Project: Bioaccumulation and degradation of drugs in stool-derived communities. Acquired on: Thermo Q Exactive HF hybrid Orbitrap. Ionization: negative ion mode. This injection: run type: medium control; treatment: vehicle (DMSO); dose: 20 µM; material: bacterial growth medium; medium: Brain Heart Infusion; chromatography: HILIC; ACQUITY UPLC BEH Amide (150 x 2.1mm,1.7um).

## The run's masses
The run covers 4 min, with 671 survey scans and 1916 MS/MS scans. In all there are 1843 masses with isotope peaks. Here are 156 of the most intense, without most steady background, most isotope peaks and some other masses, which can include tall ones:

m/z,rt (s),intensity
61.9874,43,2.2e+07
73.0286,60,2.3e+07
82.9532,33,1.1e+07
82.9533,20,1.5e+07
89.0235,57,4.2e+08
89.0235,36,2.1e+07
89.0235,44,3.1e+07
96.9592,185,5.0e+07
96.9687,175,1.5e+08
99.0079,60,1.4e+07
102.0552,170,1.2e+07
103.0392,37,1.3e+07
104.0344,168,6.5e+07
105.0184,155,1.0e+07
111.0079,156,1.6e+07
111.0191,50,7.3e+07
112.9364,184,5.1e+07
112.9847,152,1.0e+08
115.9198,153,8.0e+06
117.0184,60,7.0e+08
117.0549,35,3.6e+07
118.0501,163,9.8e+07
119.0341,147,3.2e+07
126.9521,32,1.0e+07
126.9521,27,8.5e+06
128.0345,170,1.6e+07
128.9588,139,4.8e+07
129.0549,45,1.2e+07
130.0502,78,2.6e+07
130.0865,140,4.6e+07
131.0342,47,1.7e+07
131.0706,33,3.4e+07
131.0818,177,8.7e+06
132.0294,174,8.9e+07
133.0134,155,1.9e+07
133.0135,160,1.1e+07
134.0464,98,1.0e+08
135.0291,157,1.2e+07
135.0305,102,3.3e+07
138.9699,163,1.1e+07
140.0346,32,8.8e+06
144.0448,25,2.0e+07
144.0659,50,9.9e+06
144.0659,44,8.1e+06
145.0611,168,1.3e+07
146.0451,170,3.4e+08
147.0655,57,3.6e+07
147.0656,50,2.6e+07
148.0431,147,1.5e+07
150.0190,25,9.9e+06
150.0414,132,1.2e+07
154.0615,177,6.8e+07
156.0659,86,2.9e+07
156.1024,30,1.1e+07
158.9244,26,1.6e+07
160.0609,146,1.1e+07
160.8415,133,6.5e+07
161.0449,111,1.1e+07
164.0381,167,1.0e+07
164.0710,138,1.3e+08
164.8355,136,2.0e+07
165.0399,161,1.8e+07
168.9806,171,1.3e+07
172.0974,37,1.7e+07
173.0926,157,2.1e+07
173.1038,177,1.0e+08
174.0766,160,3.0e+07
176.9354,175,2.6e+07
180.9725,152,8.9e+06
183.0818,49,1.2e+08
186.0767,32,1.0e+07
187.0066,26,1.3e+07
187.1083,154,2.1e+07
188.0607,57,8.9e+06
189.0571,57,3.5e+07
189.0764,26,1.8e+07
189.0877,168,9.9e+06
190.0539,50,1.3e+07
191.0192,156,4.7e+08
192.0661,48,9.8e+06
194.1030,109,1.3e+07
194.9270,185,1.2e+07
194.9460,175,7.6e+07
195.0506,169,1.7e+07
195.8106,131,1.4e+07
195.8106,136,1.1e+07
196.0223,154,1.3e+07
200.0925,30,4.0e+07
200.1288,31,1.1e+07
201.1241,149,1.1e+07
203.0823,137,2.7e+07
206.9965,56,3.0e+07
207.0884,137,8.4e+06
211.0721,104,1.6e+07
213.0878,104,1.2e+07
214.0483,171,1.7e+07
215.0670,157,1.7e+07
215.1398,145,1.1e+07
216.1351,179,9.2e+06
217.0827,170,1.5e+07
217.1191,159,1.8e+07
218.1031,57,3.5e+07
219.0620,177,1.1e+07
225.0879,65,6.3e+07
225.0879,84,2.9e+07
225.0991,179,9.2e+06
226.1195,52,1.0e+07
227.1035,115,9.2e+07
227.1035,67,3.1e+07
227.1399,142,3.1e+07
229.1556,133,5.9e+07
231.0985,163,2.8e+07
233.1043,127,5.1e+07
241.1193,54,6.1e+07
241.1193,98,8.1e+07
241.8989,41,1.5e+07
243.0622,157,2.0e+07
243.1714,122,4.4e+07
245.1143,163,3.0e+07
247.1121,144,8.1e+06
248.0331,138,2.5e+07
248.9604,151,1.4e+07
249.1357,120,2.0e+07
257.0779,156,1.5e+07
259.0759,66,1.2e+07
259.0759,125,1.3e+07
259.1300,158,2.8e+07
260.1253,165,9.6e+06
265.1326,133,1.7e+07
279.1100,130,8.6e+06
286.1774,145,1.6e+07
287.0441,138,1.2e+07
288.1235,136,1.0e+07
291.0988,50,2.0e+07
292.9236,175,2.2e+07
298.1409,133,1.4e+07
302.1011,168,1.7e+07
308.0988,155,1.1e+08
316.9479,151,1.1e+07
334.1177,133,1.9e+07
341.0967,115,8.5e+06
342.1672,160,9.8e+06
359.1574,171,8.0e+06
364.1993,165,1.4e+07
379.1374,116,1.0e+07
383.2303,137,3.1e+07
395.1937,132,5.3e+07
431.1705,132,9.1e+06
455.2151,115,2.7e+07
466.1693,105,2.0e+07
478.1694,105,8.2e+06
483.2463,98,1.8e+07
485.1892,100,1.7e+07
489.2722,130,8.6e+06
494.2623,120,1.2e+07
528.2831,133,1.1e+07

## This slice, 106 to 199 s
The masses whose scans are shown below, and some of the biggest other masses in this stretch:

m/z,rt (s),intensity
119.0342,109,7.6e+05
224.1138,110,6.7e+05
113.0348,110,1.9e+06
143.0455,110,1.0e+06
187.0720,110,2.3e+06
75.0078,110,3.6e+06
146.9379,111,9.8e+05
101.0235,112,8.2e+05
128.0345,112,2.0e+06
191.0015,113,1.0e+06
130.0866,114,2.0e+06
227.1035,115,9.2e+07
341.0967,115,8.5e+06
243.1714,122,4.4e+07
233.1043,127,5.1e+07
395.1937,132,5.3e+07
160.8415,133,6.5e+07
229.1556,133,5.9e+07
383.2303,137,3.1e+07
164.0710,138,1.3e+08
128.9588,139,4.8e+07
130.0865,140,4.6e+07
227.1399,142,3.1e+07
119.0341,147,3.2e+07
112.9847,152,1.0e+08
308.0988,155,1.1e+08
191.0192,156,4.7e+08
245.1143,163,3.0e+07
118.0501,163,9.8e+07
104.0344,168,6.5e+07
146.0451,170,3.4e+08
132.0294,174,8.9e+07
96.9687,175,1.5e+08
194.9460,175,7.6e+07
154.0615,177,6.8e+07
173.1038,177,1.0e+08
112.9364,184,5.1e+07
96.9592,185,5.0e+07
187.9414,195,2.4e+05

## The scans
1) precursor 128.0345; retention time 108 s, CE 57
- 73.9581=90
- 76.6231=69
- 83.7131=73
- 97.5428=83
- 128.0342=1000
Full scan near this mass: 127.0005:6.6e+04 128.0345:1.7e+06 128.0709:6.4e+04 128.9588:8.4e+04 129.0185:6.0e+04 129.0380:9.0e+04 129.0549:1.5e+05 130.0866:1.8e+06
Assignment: Ion formula probably C5H6NO3-. A better scan would help confirm this.

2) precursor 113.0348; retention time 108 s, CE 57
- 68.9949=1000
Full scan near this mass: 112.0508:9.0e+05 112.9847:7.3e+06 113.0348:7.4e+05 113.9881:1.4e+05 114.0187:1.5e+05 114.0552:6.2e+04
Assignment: Composition C4H5N2O2-; not identified further. May be an in-source fragment. Some main peaks are unassigned, so the spectrum may be mixed. The spectrum may be mixed.

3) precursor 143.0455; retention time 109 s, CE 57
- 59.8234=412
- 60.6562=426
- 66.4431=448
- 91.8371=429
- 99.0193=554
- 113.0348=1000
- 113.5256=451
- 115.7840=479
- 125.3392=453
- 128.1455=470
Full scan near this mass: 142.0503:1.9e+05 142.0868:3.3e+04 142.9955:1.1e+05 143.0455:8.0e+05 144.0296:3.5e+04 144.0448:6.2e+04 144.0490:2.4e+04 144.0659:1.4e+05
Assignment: C5H7N2O3-; most likely C5H8N2O3 as [M-H]-. No structure assigned. Some main peaks are unassigned, so the spectrum may be mixed.

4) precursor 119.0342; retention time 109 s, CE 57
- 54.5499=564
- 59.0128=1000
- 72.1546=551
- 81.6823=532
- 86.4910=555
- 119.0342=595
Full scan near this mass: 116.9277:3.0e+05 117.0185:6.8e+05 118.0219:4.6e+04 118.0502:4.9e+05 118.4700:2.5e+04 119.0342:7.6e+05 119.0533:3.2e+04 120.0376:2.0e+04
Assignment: Composition C4H7O4-; not identified further. A better scan would help confirm this. Some main peaks are unassigned, so the spectrum may be mixed.

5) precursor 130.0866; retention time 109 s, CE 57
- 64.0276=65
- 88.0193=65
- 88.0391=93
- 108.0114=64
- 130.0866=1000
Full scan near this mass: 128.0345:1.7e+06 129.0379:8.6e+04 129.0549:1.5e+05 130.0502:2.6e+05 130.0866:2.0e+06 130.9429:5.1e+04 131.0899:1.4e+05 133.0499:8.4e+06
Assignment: Ion formula probably C6H12NO2-.

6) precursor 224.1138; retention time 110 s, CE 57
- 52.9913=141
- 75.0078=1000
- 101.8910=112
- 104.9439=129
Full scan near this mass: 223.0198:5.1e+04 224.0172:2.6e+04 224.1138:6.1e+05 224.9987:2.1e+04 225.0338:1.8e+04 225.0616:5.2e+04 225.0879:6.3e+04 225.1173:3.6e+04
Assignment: Ion formula probably C8H18NO6-.
Fragment ions: 75.0078 = C2H3O3-

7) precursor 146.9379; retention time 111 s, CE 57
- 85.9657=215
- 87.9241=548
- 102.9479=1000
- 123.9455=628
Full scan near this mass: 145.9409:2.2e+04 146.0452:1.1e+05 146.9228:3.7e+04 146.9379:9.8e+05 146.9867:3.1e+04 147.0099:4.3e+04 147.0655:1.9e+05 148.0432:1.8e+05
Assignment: Reads as iron adduct ion (FeC2H3O4-).

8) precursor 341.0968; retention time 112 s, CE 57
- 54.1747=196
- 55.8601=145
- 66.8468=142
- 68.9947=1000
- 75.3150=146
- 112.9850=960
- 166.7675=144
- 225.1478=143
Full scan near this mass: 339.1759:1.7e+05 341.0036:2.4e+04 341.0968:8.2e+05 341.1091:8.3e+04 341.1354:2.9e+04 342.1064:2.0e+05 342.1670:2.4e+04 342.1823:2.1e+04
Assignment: [M+CF3COO]- of C10H16N2O4; a weak lead is Pyroglutamylvaline, CC(C)C(NC(=O)C1CCC(=O)N1)C(=O)O or something close to it. This ion alone may not settle the call.
Fragment ions: 68.9947 = CF3- | 112.9850 = C2F3O2-

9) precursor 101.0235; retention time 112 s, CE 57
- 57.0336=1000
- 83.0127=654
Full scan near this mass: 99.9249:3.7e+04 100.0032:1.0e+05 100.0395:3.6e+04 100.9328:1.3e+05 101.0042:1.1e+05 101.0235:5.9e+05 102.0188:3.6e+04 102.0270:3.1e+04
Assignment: Composition C4H5O3-; not identified further. A better scan would help confirm this.
Fragment ions: 57.0336 = C3H5O- (loss of CO2) | 83.0127 = C4H3O2- (loss of H2O)

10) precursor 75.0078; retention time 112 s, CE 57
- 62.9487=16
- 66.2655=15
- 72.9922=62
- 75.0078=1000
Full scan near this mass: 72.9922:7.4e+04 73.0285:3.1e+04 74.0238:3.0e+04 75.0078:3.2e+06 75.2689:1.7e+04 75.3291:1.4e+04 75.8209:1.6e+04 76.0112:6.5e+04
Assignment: Composition C2H3O3-; not identified further. A better scan would help confirm this.

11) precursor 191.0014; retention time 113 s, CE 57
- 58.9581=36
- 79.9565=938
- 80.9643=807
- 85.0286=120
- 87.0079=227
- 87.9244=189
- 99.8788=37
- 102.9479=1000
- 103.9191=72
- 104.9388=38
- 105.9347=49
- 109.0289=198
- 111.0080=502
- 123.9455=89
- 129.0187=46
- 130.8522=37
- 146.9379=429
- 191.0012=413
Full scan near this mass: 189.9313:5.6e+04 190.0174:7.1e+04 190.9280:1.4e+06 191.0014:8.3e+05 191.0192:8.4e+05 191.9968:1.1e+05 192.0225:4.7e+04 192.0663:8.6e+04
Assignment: Ion formula probably C6H7O5S-. The spectrum may be mixed.
Fragment ions: 80.9643 = HO3S- | 85.0286 = C4H5O2- | 87.0079 = C3H3O3- | 109.0289 = C6H5O2- (loss of H2O3S) | 111.0080 = C5H3O3- (loss of CH4O2S) | 129.0187 = C5H5O4- (loss of CH2OS) | 191.0012 = C6H7O5S- (precursor)

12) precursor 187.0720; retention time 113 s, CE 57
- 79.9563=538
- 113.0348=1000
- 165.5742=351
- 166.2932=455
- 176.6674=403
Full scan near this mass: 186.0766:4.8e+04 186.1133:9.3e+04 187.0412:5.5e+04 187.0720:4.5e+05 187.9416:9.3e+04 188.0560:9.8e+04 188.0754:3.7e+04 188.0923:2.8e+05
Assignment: Composition C7H11N2O4-; not identified further. A better scan would help confirm this. Some main peaks are unassigned, so the spectrum may be mixed.

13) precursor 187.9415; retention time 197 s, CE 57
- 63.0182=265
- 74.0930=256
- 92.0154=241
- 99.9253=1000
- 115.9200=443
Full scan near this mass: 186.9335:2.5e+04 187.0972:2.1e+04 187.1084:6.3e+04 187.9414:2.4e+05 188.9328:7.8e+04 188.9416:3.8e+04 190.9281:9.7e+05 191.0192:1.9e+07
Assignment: Likely inorganic or metal-containing ion.

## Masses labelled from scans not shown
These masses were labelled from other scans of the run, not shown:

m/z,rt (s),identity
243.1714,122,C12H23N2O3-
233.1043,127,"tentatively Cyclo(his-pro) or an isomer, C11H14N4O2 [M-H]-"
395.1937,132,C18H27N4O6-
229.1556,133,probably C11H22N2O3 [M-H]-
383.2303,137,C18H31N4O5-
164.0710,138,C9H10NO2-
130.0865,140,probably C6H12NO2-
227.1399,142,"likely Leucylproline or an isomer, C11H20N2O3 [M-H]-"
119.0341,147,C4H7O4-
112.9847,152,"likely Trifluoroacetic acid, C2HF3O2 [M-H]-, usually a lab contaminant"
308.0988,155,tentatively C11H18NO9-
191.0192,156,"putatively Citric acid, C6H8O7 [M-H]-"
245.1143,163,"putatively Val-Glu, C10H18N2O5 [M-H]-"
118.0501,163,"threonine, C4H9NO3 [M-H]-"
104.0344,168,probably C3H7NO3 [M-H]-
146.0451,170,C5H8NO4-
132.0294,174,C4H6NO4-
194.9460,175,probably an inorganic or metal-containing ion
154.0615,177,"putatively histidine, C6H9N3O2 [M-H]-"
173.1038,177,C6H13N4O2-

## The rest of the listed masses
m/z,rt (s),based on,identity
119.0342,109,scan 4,probably C4H7O4- (the spectrum may be mixed)
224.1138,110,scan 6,tentatively C8H18NO6-
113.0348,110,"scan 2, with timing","C4H5N2O2-, probably an in-source fragment of the molecule that gives 143.0455 (C5H8N2O3)"
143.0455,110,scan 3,probably C5H8N2O3 [M-H]- (the spectrum may be mixed)
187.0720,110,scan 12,probably C7H11N2O4- (the spectrum may be mixed)
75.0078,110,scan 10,probably C2H3O3-
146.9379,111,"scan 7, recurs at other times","probably an iron adduct ion (perhaps background, or a peak's tail)"
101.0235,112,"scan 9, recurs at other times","probably C4H5O3- (perhaps background, or a peak's tail)"
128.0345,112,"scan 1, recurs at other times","tentatively C5H6NO3- (perhaps background, or a peak's tail)"
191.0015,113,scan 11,tentatively C6H7O5S- (the spectrum may be mixed)
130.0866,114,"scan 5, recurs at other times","tentatively C6H12NO2- (perhaps background, or a peak's tail)"
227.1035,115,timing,probably [M-H]- of the molecule that gives 341.0967 (tentatively Pyroglutamylvaline or an isomer)
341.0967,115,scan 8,"tentatively Pyroglutamylvaline or an isomer, C10H16N2O4 [M+CF3COO]-"
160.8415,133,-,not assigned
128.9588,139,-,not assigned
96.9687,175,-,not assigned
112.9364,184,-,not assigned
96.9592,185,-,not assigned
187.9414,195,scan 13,probably an inorganic or metal-containing ion

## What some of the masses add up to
- At 110 s, 2 masses probably come from one molecule, C5H8N2O3: 143.0455 [M-H]- and 113.0348 fragment.
- At 115 s, 2 masses probably come from one molecule, tentatively Pyroglutamylvaline or an isomer (C10H16N2O4): 341.0967 [M+CF3COO]- and 227.1035 [M-H]-.